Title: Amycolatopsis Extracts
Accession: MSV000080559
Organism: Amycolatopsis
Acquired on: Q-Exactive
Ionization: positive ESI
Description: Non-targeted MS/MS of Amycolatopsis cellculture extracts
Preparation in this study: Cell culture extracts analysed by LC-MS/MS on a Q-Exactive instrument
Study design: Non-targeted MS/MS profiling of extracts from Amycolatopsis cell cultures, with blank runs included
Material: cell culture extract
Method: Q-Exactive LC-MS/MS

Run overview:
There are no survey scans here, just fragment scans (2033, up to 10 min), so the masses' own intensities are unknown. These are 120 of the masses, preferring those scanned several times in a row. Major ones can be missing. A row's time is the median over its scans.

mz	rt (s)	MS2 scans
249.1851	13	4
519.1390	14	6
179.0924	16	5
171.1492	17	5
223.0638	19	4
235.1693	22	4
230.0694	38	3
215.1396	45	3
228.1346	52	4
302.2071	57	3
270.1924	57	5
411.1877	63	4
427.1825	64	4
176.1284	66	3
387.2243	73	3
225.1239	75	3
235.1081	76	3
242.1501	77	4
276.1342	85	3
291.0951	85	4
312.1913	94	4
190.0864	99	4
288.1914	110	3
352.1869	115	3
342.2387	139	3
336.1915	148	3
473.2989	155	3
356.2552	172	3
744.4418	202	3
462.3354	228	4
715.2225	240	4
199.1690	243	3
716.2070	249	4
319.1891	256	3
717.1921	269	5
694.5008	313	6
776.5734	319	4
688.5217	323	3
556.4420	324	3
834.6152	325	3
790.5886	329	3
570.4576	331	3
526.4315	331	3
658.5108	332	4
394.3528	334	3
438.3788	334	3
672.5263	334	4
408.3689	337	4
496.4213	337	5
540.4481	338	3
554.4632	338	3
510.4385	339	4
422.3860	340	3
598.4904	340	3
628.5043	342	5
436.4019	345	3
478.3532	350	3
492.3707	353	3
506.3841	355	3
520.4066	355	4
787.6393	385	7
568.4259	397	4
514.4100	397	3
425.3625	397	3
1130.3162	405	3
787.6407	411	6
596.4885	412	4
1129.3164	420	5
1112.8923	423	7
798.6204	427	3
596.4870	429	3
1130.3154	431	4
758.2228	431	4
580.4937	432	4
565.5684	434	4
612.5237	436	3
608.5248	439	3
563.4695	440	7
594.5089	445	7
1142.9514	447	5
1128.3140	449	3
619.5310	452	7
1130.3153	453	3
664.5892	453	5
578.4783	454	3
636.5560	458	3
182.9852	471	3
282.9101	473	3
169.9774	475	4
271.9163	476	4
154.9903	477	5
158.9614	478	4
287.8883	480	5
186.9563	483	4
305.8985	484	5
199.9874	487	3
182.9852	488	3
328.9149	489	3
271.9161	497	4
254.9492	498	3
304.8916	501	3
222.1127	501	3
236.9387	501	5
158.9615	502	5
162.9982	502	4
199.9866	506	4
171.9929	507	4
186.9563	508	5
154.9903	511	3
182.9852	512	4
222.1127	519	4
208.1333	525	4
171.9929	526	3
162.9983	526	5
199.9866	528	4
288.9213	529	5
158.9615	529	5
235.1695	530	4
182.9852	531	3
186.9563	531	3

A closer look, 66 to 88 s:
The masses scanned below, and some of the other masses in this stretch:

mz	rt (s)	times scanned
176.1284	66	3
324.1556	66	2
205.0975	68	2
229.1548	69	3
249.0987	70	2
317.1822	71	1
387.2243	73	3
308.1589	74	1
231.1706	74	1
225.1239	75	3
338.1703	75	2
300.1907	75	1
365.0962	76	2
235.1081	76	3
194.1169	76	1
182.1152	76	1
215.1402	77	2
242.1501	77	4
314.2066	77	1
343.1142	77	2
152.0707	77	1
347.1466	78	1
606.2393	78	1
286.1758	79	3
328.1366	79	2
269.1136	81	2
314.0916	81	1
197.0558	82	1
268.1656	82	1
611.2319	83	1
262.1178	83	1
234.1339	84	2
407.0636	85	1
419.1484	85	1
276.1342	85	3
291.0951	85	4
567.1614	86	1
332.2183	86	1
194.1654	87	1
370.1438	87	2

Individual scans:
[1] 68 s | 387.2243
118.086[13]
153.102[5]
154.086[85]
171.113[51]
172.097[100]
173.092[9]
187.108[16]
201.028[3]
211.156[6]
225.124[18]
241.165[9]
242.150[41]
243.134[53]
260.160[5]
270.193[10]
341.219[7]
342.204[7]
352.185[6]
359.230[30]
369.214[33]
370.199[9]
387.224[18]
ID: C17H31N4O6+; most likely C17H30N4O6 as [M+H]+. No structure assigned.
Annotated peaks: m/z 387.224 precursor; m/z 370.199 C17H28N3O6+ loss of NH3; m/z 369.214 C17H29N4O5+ loss of H2O; m/z 359.230 C16H31N4O5+ loss of CO; m/z 352.185 C17H26N3O5+ loss of H2O + NH3; m/z 342.204 C16H28N3O5+ loss of CH3NO; m/z 341.219 C16H29N4O4+ loss of CH2O2; m/z 260.160 C11H22N3O4+ loss of C6H9NO2; m/z 243.134 C11H19N2O4+ loss of C6H12N2O2; m/z 242.150 C11H20N3O3+ loss of C6H11NO3; m/z 241.165 C11H21N4O2+ loss of C6H10O4; m/z 225.124 C11H17N2O3+ loss of C6H14N2O3; m/z 211.156 C10H19N4O+ loss of C7H12O5; m/z 187.108 C8H15N2O3+; m/z 173.092 C7H13N2O3+; m/z 172.097 C8H14NO3+; m/z 171.113 C8H15N2O2+; m/z 154.086 C8H12NO2+; m/z 153.102 C8H13N2O+; m/z 118.086 C5H12NO2+

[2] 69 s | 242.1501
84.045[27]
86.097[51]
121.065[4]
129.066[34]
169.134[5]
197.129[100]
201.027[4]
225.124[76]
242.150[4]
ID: Composition C11H20N3O3+; not identified further. Likely class: Carboxylic acids and derivatives.
Annotated peaks: m/z 242.150 precursor; m/z 225.124 C11H17N2O3+ loss of NH3; m/z 197.129 C10H17N2O2+ loss of CH3NO; m/z 169.134 C9H17N2O+ loss of C2H3NO2; m/z 129.066 C5H9N2O2+ loss of C6H11NO; m/z 121.065 C8H9O+ loss of C3H11N3O2; m/z 86.097 C5H12N+ loss of C6H8N2O3; m/z 84.045 C4H6NO+ loss of C7H14N2O2

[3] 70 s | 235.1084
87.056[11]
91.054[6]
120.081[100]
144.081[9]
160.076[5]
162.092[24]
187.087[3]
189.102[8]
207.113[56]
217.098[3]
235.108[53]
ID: [M+H]+ of C12H14N2O3; a weak lead is CYCLO(-PHE-SER), O=C1NC(Cc2ccccc2)C(=O)NC1CO or something close to it. Likely class: Carboxylic acids and derivatives.
Annotated peaks: m/z 235.108 precursor; m/z 207.113 C11H15N2O2+ loss of CO; m/z 189.102 C11H13N2O+ loss of CH2O2; m/z 162.092 C10H12NO+ loss of C2H3NO2; m/z 160.076 C10H10NO+ loss of C2H5NO2; m/z 144.081 C10H10N+ loss of C2H5NO3; m/z 120.081 C8H10N+ loss of C4H5NO3; m/z 91.054 C7H7+ loss of C5H8N2O3; m/z 87.056 C3H7N2O+ loss of C9H8O2

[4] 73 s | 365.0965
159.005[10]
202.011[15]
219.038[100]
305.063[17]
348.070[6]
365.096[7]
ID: C14H18N2NaO8+; most likely C14H18N2O8 as [M+Na]+. No structure assigned. Another ion of the same compound would help confirm this.
Annotated peaks: m/z 365.096 precursor; m/z 348.070 C14H15NNaO8+ loss of NH3; m/z 305.063 C13H14NaO7+ loss of CH4N2O; m/z 219.038 C8H8N2NaO4+ loss of C6H10O4; m/z 202.011 C8H5NNaO4+ loss of C6H13NO4; m/z 159.005 C7H4NaO3+

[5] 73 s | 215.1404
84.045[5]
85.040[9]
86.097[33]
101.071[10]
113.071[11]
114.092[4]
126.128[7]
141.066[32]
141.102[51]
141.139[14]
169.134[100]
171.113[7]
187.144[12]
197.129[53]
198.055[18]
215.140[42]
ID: C10H19N2O3+; most likely C10H18N2O3 as [M+H]+. No structure assigned.
Annotated peaks: m/z 215.140 precursor; m/z 197.129 C10H17N2O2+ loss of H2O; m/z 187.144 C9H19N2O2+ loss of CO; m/z 171.113 C8H15N2O2+ loss of C2H4O; m/z 169.134 C9H17N2O+ loss of CH2O2; m/z 141.139 C8H17N2+ loss of C2H2O3; m/z 141.102 C7H13N2O+ loss of C3H6O2; m/z 141.066 C6H9N2O2+ loss of C4H10O; m/z 126.128 C8H16N+ loss of C2H3NO3; m/z 114.092 C6H12NO+ loss of C4H7NO2; m/z 113.071 C5H9N2O+ loss of C5H10O2; m/z 101.071 C4H9N2O+ loss of C6H10O2; m/z 86.097 C5H12N+ loss of C5H7NO3; m/z 85.040 C3H5N2O+ loss of C7H14O2; m/z 84.045 C4H6NO+ loss of C6H13NO2
Ranked candidates for C10H18N2O3 [M+H]+: 0.19 CC(C)CC1NC(=O)C(C(C)O)NC1=O; 0.05 3-butan-2-yl-6-(1-hydroxyethyl)piperazine-2,5-dione, CCC(C)C1NC(=O)C(C(C)O)NC1=O (in silico); 0.76 other

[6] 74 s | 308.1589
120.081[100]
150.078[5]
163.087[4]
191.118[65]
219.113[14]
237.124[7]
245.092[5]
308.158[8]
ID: C15H22N3O4+; most likely C15H21N3O4 as [M+H]+. No structure assigned. Likely class: Polypeptides.
Annotated peaks: m/z 308.158 precursor; m/z 245.092 C13H13N2O3+; m/z 237.124 C12H17N2O3+ loss of C3H5NO; m/z 219.113 C12H15N2O2+ loss of C3H7NO2; m/z 191.118 C11H15N2O+ loss of C4H7NO3; m/z 120.081 C8H10N+ loss of C7H12N2O4
Ranked candidates for C15H21N3O4 [M+H]+: 0.45 Phe-Ala-Ala, CC(NC(=O)C(C)NC(=O)C(N)Cc1ccccc1)C(=O)O; 0.04 H-Ala-Phe-Ala-OH, CC(N)C(=O)NC(Cc1ccccc1)C(=O)NC(C)C(=O)O; 0.51 other

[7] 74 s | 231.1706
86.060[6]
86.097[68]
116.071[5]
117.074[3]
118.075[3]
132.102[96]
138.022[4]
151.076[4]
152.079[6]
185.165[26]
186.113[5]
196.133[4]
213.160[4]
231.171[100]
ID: Composition C11H23N2O3+; not identified further. Likely class: Carboxylic acids and derivatives.
Annotated peaks: m/z 231.171 precursor; m/z 213.160 C11H21N2O2+ loss of H2O; m/z 196.133 C11H18NO2+ loss of H2O + NH3; m/z 186.113 C9H16NO3+ loss of C2H7N; m/z 185.165 C10H21N2O+ loss of CH2O2; m/z 132.102 C6H14NO2+ loss of C5H9NO; m/z 116.071 C5H10NO2+ loss of C6H13NO; m/z 86.097 C5H12N+ loss of C6H11NO3; m/z 86.060 C4H8NO+ loss of C7H15NO2

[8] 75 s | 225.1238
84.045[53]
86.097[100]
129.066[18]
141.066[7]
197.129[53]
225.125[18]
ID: Composition C11H17N2O3+; not identified further. Likely class: Carboxylic acids and derivatives.
Annotated peaks: m/z 225.125 precursor; m/z 197.129 C10H17N2O2+ loss of CO; m/z 141.066 C6H9N2O2+ loss of C5H8O; m/z 129.066 C5H9N2O2+ loss of C6H8O; m/z 86.097 C5H12N+ loss of C6H5NO3; m/z 84.045 C4H6NO+ loss of C7H11NO2

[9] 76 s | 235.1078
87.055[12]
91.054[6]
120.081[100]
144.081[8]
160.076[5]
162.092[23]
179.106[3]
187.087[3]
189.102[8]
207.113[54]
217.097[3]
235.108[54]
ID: [M+H]+ of C12H14N2O3; a weak lead is CYCLO(-PHE-SER), O=C1NC(Cc2ccccc2)C(=O)NC1CO or something close to it. Likely class: Carboxylic acids and derivatives.
Annotated peaks: m/z 235.108 precursor; m/z 207.113 C11H15N2O2+ loss of CO; m/z 189.102 C11H13N2O+ loss of CH2O2; m/z 162.092 C10H12NO+ loss of C2H3NO2; m/z 160.076 C10H10NO+ loss of C2H5NO2; m/z 144.081 C10H10N+ loss of C2H5NO3; m/z 120.081 C8H10N+ loss of C4H5NO3; m/z 91.054 C7H7+ loss of C5H8N2O3; m/z 87.055 C3H7N2O+ loss of C9H8O2

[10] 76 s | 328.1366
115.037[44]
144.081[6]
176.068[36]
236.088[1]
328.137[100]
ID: Small ions: 144.081 C10H10N+. Formula candidates: C13H23NNaO7+, score 0.32. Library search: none.

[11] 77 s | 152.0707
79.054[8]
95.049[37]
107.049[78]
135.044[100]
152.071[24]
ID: Composition C8H10NO2+; not identified further.
Annotated peaks: m/z 152.071 precursor; m/z 135.044 C8H7O2+ loss of NH3; m/z 107.049 C7H7O+ loss of CH3NO; m/z 95.049 C6H7O+ loss of C2H3NO; m/z 79.054 C6H7+ loss of C2H3NO2

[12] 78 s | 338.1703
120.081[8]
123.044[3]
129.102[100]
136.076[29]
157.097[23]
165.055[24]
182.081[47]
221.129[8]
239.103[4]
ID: C16H24N3O5+; most likely C16H23N3O5 as [M+H]+. No structure assigned.
Annotated peaks: m/z 221.129 C12H17N2O2+ loss of C4H7NO3; m/z 182.081 C9H12NO3+ loss of C7H12N2O2; m/z 165.055 C9H9O3+ loss of C7H15N3O2; m/z 157.097 C7H13N2O2+ loss of C9H11NO3; m/z 136.076 C8H10NO+; m/z 129.102 C6H13N2O+; m/z 120.081 C8H10N+
Ranked candidates for C16H23N3O5 [M+H]+: 0.45 Val-Gly-Tyr, CC(C)C(N)C(=O)NCC(=O)NC(Cc1ccc(O)cc1)C(=O)O; 0.13 Gly-Val-Tyr, CC(C)C(NC(=O)CN)C(=O)NC(Cc1ccc(O)cc1)C(=O)O; 0.42 other

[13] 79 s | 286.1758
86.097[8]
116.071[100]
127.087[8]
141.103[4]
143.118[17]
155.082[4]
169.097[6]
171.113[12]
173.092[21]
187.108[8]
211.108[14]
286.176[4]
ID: C13H24N3O4+; most likely C13H23N3O4 as [M+H]+. No structure assigned. Likely class: Carboxylic acids and derivatives.
Annotated peaks: m/z 286.176 precursor; m/z 211.108 C10H15N2O3+ loss of C3H9NO; m/z 187.108 C8H15N2O3+ loss of C5H9NO; m/z 173.092 C7H13N2O3+ loss of C6H11NO; m/z 171.113 C8H15N2O2+ loss of C5H9NO2; m/z 169.097 C8H13N2O2+ loss of C5H11NO2; m/z 143.118 C7H15N2O+ loss of C6H9NO3; m/z 127.087 C6H11N2O+ loss of C7H13NO3; m/z 116.071 C5H10NO2+ loss of C8H14N2O2; m/z 86.097 C5H12N+
Ranked candidates for C13H23N3O4 [M+H]+: 0.14 Gly-Leu-Pro, CC(C)CC(NC(=O)CN)C(=O)N1CCCC1C(=O)O; 0.09 Ala-Val-Pro, CC(N)C(=O)NC(C(=O)N1CCCC1C(=O)O)C(C)C; 0.06 Gly-Ile-Pro, CCC(C)C(NC(=O)CN)C(=O)N1CCCC1C(=O)O; 0.06 CC(C)CC(N)C(=O)NCC(=O)N1CCCC1C(=O)O; 0.03 Val-Ala-Pro, CC(NC(=O)C(N)C(C)C)C(=O)N1CCCC1C(=O)O; 0.62 other

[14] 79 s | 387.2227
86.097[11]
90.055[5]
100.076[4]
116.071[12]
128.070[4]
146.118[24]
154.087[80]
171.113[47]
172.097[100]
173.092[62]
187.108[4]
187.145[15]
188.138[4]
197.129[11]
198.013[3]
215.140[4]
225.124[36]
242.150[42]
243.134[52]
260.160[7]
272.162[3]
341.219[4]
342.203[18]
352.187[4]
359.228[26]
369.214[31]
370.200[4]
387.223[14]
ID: C17H31N4O6+; most likely C17H30N4O6 as [M+H]+. No structure assigned.
Annotated peaks: m/z 387.223 precursor; m/z 369.214 C17H29N4O5+ loss of H2O; m/z 359.228 C16H31N4O5+ loss of CO; m/z 352.187 C17H26N3O5+ loss of H2O + NH3; m/z 342.203 C16H28N3O5+ loss of CH3NO; m/z 341.219 C16H29N4O4+ loss of CH2O2; m/z 260.160 C11H22N3O4+ loss of C6H9NO2; m/z 243.134 C11H19N2O4+ loss of C6H12N2O2; m/z 242.150 C11H20N3O3+ loss of C6H11NO3; m/z 225.124 C11H17N2O3+ loss of C6H14N2O3; m/z 197.129 C10H17N2O2+ loss of C7H14N2O4; m/z 187.145 C9H19N2O2+; m/z 187.108 C8H15N2O3+; m/z 173.092 C7H13N2O3+; m/z 172.097 C8H14NO3+; m/z 171.113 C8H15N2O2+; m/z 154.087 C8H12NO2+; m/z 146.118 C7H16NO2+; m/z 128.070 C6H10NO2+; m/z 116.071 C5H10NO2+; m/z 90.055 C3H8NO2+; m/z 86.097 C5H12N+

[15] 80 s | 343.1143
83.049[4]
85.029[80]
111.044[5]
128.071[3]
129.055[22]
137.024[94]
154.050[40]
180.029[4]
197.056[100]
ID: Elutes with scan 4, and the two masses fit one molecule, C14H18N2O8, as [M+Na]+ there and [M+H]+ here. So this ion is probably C14H19N2O8+.
Annotated peaks: m/z 197.056 C8H9N2O4+ loss of C6H10O4; m/z 180.029 C8H6NO4+ loss of C6H13NO4; m/z 154.050 C7H8NO3+ loss of C7H11NO5; m/z 137.024 C7H5O3+; m/z 129.055 C6H9O3+; m/z 111.044 C6H7O2+; m/z 85.029 C4H5O2+

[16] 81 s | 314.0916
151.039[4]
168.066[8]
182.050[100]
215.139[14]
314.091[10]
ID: Precursor loses C5H8O4 to 182.050. No confident formula. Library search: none.

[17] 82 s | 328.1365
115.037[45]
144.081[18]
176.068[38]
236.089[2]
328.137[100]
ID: Small ions: 144.081 C10H10N+. Formula candidates: C13H23NNaO7+, score 0.27. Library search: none.

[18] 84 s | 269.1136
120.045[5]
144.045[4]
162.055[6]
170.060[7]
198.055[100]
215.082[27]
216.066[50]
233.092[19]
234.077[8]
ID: C12H17N2O5+; most likely C12H16N2O5 as [M+H]+. No structure assigned.
Annotated peaks: m/z 234.077 C12H12NO4+ loss of H2O + NH3; m/z 233.092 C12H13N2O3+ loss of 2 H2O; m/z 216.066 C12H10NO3+ loss of 2 H2O + NH3; m/z 215.082 C12H11N2O2+ loss of 3 H2O; m/z 198.055 C12H8NO2+; m/z 170.060 C11H8NO+; m/z 162.055 C9H8NO2+ loss of C3H9NO3; m/z 120.045 C7H6NO+ loss of C5H11NO4
Ranked candidates for C12H16N2O5 [M+H]+: 0.10 NC(=O)c1ccccc1NC1OCC(O)C(O)C1O (in silico); 0.90 other

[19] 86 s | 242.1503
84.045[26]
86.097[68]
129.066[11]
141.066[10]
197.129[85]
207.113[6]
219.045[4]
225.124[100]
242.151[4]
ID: [M+H]+ of C11H19N3O3; a weak lead is CC(C)CC1NC(=O)C(CCC(N)=O)NC1=O or something close to it. Likely class: Carboxylic acids and derivatives.
Annotated peaks: m/z 242.151 precursor; m/z 225.124 C11H17N2O3+ loss of NH3; m/z 207.113 C11H15N2O2+ loss of H2O + NH3; m/z 197.129 C10H17N2O2+ loss of CH3NO; m/z 141.066 C6H9N2O2+ loss of C5H11NO; m/z 129.066 C5H9N2O2+ loss of C6H11NO; m/z 86.097 C5H12N+ loss of C6H8N2O3; m/z 84.045 C4H6NO+ loss of C7H14N2O2

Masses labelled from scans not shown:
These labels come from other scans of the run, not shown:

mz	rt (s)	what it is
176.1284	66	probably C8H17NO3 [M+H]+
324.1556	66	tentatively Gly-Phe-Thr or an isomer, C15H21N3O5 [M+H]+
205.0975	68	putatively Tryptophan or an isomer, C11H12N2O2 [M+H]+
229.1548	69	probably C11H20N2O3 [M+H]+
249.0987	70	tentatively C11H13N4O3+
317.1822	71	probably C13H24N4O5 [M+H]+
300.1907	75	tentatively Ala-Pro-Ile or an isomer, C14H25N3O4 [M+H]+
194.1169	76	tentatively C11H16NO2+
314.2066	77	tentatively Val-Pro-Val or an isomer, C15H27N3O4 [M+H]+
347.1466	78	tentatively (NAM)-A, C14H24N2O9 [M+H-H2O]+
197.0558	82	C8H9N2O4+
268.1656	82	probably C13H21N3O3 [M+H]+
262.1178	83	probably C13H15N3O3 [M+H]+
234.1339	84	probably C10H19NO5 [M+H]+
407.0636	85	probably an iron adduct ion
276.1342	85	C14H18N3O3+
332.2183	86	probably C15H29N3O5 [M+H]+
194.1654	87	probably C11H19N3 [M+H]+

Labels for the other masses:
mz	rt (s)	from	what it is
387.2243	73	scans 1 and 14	probably C17H30N4O6 [M+H]+
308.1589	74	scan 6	probably C15H21N3O4 [M+H]+
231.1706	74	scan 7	C11H23N2O3+
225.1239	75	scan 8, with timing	probably [M+H-NH3]+ of the molecule that gives 242.1501 (tentatively CC(C)CC1NC(=O)C(CCC(N)=O)NC1=O or an isomer)
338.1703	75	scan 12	probably C16H23N3O5 [M+H]+
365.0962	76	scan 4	probably C14H18N2O8 [M+Na]+
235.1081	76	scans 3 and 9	tentatively CYCLO(-PHE-SER) or an isomer, C12H14N2O3 [M+H]+
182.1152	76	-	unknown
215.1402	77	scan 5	probably C10H18N2O3 [M+H]+
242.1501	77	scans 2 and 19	tentatively CC(C)CC1NC(=O)C(CCC(N)=O)NC1=O or an isomer, C11H19N3O3 [M+H]+
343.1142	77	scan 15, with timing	probably [M+H]+ of the molecule that gives 365.0962 (C14H18N2O8)
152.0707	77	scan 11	C8H10NO2+
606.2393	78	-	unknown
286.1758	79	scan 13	probably C13H23N3O4 [M+H]+
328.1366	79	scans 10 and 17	unknown
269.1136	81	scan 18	probably C12H16N2O5 [M+H]+
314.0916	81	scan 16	unknown
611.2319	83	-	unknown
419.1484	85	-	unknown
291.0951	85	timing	probably [M+Na]+ of the molecule that gives 269.1136 (C12H16N2O5)
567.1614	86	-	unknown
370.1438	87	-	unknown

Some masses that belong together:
- At 76 s, 2 masses probably come from one molecule, C14H18N2O8: 365.0962 [M+Na]+ and 343.1142 [M+H]+.
- At 77 s, 2 masses probably come from one molecule, tentatively CC(C)CC1NC(=O)C(CCC(N)=O)NC1=O or an isomer (C11H19N3O3): 242.1501 [M+H]+ and 225.1239 [M+H-NH3]+.
- At 81 s, 2 masses probably come from one molecule, C12H16N2O5: 269.1136 [M+H]+ and 291.0951 [M+Na]+.